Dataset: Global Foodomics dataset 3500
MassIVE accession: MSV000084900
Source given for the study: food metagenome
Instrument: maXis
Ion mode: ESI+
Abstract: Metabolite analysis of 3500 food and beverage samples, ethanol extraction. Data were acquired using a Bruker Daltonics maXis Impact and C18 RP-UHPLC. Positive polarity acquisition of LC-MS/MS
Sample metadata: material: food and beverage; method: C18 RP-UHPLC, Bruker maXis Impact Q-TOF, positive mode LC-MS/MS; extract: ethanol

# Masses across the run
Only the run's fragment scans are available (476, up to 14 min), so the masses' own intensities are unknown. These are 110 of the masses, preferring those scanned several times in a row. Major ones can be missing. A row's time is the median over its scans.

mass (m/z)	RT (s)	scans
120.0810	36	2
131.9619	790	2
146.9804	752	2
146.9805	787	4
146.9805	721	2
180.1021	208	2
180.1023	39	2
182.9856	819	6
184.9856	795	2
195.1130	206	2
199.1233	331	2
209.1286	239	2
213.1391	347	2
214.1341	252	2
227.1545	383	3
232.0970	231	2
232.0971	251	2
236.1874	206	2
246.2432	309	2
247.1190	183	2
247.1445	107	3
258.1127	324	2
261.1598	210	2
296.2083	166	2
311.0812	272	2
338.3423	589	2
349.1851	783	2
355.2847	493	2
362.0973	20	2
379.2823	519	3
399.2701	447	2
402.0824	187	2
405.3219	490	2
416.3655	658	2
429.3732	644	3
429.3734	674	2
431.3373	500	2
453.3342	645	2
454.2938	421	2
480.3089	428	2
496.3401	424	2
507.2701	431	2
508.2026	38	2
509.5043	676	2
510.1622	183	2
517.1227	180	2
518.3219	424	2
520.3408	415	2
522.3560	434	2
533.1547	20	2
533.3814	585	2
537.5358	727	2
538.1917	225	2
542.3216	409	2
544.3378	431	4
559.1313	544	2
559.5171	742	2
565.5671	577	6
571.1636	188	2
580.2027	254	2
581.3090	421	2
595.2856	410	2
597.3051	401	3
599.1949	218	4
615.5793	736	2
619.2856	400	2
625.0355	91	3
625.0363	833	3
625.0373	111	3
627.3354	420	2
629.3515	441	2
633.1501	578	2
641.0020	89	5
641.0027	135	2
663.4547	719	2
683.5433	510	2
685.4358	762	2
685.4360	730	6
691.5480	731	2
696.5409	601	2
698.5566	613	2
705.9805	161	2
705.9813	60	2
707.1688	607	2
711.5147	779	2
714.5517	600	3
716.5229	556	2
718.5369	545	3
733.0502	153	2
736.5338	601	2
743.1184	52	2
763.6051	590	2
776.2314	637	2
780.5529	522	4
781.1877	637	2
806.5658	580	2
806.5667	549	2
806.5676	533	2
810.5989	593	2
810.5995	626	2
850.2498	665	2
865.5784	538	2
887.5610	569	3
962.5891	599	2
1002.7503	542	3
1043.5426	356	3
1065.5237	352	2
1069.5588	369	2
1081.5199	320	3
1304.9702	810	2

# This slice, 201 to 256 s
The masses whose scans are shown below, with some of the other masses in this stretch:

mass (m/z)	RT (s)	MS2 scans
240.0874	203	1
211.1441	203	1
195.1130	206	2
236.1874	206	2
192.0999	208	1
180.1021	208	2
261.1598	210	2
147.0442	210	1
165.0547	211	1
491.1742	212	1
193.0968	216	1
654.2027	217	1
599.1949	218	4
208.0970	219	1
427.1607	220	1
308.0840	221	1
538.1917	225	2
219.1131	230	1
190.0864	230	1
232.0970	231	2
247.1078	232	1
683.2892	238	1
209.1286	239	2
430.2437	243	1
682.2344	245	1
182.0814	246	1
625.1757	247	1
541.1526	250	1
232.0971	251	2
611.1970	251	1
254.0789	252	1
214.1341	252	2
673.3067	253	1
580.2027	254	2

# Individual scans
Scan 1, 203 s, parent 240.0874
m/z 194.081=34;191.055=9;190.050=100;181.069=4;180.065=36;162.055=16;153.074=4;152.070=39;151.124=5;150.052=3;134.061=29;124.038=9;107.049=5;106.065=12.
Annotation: C11H14NO5+; most likely C11H13NO5 as [M+H]+. No structure assigned.
Structure candidates for C11H13NO5 [M+H]+, most likely first:
- monocillinol B, C=C1OC2C=C(C(=O)OC)CC(O)C2NC1=O: 0.29
- something else: 0.71

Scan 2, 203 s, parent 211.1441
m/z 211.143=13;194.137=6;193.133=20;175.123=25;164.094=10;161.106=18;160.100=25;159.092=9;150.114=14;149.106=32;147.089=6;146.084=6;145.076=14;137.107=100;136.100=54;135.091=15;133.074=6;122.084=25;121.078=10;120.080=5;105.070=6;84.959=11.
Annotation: C11H19N2O2+; most likely C11H18N2O2 as [M+H]+. No structure assigned. Class: Diazines.

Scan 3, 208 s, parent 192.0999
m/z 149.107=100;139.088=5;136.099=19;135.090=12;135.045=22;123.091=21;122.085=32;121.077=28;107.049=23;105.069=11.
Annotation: By mass alone: 121.077 C7H9N2+.

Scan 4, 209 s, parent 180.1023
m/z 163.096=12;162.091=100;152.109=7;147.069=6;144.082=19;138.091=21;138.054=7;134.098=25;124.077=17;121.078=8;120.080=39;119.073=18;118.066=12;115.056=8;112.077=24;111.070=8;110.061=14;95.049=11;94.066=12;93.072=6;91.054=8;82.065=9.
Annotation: Precursor loses H2O to 162.091, 2 H2O to 144.082, C2H2O to 138.091, C2H4O2 to 120.080. By mass alone: 138.091 C8H12NO+, 118.066 C8H8N+, 95.049 C6H7O+, 91.054 C7H7+, 82.065 C5H8N+.

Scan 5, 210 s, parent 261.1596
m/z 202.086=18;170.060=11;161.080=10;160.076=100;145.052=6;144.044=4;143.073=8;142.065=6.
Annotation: Precursor loses C3H9N to 202.086. Fragments: 202.086 C12H12NO2+, 160.076 C10H10NO+. [M]+ of C15H21N2O2; best candidate, uncertain: COC(=O)C(Cc1c[nH]c2ccccc12)[N+](C)(C)C.
Structure candidates for C15H21N2O2 [M]+, most likely first:
- COC(=O)C(Cc1c[nH]c2ccccc12)[N+](C)(C)C: 0.55
- something else: 0.45

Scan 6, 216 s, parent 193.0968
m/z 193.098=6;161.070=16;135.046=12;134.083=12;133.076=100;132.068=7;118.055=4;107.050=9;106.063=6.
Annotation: Precursor loses CH4O to 161.070, C2H4O2 to 133.076. Tentative composition C10H13N2O2+. Possibly formed in the source.

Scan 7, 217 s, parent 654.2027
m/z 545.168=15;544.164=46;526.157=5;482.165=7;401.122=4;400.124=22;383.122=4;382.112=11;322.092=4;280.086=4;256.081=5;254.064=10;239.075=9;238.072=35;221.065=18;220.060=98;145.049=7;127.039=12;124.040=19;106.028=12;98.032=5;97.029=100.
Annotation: Assigned ions: 400.124 C17H22NO10+, 238.072 C11H12NO5+, 97.029 C5H5O2+. Tentative composition C29H36NO16+.

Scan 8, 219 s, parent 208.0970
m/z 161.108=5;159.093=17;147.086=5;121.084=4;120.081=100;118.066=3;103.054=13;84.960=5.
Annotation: Tentative composition C11H14NO3+. Another ion of the same compound would help confirm this.

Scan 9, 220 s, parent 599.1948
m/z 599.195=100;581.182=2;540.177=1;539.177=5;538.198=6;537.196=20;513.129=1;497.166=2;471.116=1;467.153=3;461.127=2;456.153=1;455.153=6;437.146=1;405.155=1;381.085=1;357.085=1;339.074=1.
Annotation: Precursor loses C5H8O4 to 467.153. Assigned ions: 537.196 C24H34NaO12+, 467.153 C20H28NaO11+, 461.127 C17H26NaO13+, 455.153 C19H28NaO11+. [M+Na]+ of C25H36O15; a weak lead is CC(O)(CC(=O)O)CC(=O)OCC1OC(OCCc2ccc(O)cc2)C(OC2OCC(O)(CO)C2O)C(O)C1O or something close to it.
Structure candidates for C25H36O15 [M+Na]+, most likely first:
- CC(O)(CC(=O)O)CC(=O)OCC1OC(OCCc2ccc(O)cc2)C(OC2OCC(O)(CO)C2O)C(O)C1O: 0.21
- something else: 0.79

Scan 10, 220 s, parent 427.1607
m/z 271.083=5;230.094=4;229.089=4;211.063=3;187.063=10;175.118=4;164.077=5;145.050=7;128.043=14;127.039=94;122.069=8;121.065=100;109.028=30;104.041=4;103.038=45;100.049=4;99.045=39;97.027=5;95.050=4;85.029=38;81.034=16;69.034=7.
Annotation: Peaks explained: 127.039 C6H7O3+, 121.065 C8H9O+. Ion formula C20H27O10+; adduct and structure open.
Structure candidates for C20H28O11 [M+H-H2O]+, most likely first:
- CC(O)(CC(=O)O)CC(=O)OCC1OC(Oc2ccc(CCO)cc2)C(O)C(O)C1O: 0.21
- something else: 0.79

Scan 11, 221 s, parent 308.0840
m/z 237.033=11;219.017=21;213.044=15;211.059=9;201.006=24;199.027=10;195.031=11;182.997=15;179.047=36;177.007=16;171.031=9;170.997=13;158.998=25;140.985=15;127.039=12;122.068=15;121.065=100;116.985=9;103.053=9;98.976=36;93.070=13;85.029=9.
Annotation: Likely calcium adduct ion: CaC10H22NO5S+.

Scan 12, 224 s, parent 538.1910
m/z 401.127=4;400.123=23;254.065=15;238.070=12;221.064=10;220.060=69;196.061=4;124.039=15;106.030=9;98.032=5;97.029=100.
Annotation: Fragments: 220.060 C11H10NO4+, 97.029 C5H5O2+. [M+H]+ of C25H31NO12; a weak lead is O=C(OCC1(O)COC(OC2C(Oc3ccc(CCO)cc3)OC(CO)C(O)C2O)C1O)c1cccnc1 or something close to it. Class: Organooxygen compounds.

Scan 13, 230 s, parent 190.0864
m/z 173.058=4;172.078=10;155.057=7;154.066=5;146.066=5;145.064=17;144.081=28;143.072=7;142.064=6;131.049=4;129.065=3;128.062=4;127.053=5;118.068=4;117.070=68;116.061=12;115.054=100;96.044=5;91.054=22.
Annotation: Fragment formulas: 145.064 C10H9O+, 144.081 C10H10N+, 117.070 C9H9+, 115.054 C9H7+, 96.044 C5H6NO+, 91.054 C7H7+. C11H12NO2+; most likely C11H11NO2 as [M+H]+. No structure assigned.

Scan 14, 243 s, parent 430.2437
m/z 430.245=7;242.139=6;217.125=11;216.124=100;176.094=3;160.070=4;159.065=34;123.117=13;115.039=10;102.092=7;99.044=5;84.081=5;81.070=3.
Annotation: Fragments: 216.124 C10H18NO4+, 159.065 C7H11O4+, 123.117 C9H15+, 115.039 C5H7O3+. Likely COC(=O)CCC(=O)OCCN1C(C)(C)CC(OC(=O)CCC(=O)OC)CC1(C)C (C21H35NO8, [M+H]+). Class: Carboxylic acids and derivatives.
Structure candidates for C21H35NO8 [M+H]+, most likely first:
- COC(=O)CCC(=O)OCCN1C(C)(C)CC(OC(=O)CCC(=O)OC)CC1(C)C: 0.78
- something else: 0.22

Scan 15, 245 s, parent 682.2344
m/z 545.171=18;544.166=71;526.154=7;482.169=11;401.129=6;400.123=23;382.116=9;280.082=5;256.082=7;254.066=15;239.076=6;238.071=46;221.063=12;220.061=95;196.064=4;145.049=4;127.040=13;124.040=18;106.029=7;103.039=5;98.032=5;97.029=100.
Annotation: Assigned product ions: 544.166 C23H30NO14+, 238.071 C11H12NO5+, 220.061 C11H10NO4+, 97.029 C5H5O2+. C31H40NO16+; most likely C31H39NO16 as [M+H]+. No structure assigned.

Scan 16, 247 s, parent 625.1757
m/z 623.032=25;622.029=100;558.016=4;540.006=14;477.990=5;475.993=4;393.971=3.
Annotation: Ion formula C28H33O16+; adduct and structure open. Much of the strong signal is not assigned to this ion.

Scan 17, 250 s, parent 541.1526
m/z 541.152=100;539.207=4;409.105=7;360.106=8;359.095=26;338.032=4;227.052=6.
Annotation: Tentative composition C22H30NaO14+.

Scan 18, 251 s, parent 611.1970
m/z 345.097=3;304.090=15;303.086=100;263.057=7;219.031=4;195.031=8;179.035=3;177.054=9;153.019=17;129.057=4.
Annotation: Assigned product ions: 303.086 C16H15O6+, 263.057 C13H11O6+, 177.054 C10H9O3+, 153.019 C7H5O4+. [M+H]+ of C28H34O15; a weak lead is Hesperidin, COc1ccc(C2CC(=O)c3c(O)cc(OC4OC(COC5OC(C)C(O)C(O)C5O)C(O)C(O)C4O)cc3O2)cc1O or something close to it. Class: Flavonoids.

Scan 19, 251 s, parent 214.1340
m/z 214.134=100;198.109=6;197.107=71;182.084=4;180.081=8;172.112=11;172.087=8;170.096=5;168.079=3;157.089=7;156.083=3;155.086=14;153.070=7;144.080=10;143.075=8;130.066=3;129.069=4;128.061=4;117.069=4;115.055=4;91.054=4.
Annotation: Fragments: 197.107 C13H13N2+, 172.112 C12H14N+, 172.087 C10H10N3+, 170.096 C12H12N+, 155.086 C12H11+, 153.070 C12H9+. C13H16N3+; most likely C13H15N3 as [M+H]+. No structure assigned.

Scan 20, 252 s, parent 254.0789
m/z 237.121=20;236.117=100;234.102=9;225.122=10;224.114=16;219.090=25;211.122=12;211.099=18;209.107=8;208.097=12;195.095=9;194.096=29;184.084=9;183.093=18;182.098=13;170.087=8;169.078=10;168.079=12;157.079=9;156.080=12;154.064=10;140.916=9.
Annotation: Precursor loses C3H2O3 to 168.079. Tentative composition C13H13NNaO3+. Another ion of the same compound would help confirm this.

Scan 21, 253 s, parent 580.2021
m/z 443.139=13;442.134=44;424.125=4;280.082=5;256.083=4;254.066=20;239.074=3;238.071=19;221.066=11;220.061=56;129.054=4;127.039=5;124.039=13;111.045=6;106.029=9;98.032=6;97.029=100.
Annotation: Assigned ions: 442.134 C19H24NO11+, 220.061 C11H10NO4+, 97.029 C5H5O2+. C27H34NO13+; most likely C27H33NO13 as [M+H]+. No structure assigned.

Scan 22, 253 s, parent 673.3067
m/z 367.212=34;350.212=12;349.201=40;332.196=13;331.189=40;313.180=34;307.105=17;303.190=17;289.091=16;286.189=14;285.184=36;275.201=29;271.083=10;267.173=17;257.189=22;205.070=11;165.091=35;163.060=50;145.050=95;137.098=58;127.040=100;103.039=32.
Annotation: Precursor loses C12H20O10 to 349.201. Fragments: 367.212 C20H31O6+, 349.201 C20H29O5+, 165.091 C10H13O2+, 163.060 C6H11O5+, 145.050 C6H9O4+, 127.040 C6H7O3+. C32H49O15+; most likely C32H48O15 as [M+H]+. No structure assigned.

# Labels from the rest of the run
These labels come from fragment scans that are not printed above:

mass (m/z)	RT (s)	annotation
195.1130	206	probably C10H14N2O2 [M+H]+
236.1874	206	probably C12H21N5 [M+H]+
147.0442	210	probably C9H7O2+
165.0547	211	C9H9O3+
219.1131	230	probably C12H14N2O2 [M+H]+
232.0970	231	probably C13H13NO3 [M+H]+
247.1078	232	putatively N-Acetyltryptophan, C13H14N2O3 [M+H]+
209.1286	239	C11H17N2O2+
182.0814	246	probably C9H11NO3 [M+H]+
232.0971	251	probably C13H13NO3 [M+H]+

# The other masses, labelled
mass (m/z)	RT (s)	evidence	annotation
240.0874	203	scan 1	probably C11H13NO5 [M+H]+
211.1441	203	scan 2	probably C11H18N2O2 [M+H]+
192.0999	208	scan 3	unknown
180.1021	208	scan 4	unknown
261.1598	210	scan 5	tentatively COC(=O)C(Cc1c[nH]c2ccccc12)[N+](C)(C)C, C15H21N2O2 [M]+
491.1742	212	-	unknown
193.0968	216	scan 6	tentatively C10H13N2O2+
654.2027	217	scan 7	tentatively C29H36NO16+
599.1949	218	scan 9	tentatively CC(O)(CC(=O)O)CC(=O)OCC1OC(OCCc2ccc(O)cc2)C(OC2OCC(O)(CO)C2O)C(O)C1O or an isomer, C25H36O15 [M+Na]+
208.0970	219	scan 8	tentatively C11H14NO3+
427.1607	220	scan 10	C20H27O10+
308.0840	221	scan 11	probably a calcium adduct ion
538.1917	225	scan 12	tentatively O=C(OCC1(O)COC(OC2C(Oc3ccc(CCO)cc3)OC(CO)C(O)C2O)C1O)c1cccnc1 or an isomer, C25H31NO12 [M+H]+
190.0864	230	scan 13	probably C11H11NO2 [M+H]+
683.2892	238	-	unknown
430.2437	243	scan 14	likely COC(=O)CCC(=O)OCCN1C(C)(C)CC(OC(=O)CCC(=O)OC)CC1(C)C, C21H35NO8 [M+H]+, usually a lab contaminant
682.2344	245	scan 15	probably C31H39NO16 [M+H]+
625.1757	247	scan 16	probably C28H33O16+ (the spectrum may be mixed)
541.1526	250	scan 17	tentatively C22H30NaO14+
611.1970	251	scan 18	tentatively Hesperidin or an isomer, C28H34O15 [M+H]+
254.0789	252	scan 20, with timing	probably [M+Na]+ of the molecule that gives 232.0971 (C13H13NO3)
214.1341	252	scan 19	probably C13H15N3 [M+H]+
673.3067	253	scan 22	probably C32H48O15 [M+H]+
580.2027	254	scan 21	probably C27H33NO13 [M+H]+

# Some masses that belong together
- At 251 s, 2 masses probably come from one molecule, C13H13NO3: 232.0971 [M+H]+ and 254.0789 [M+Na]+.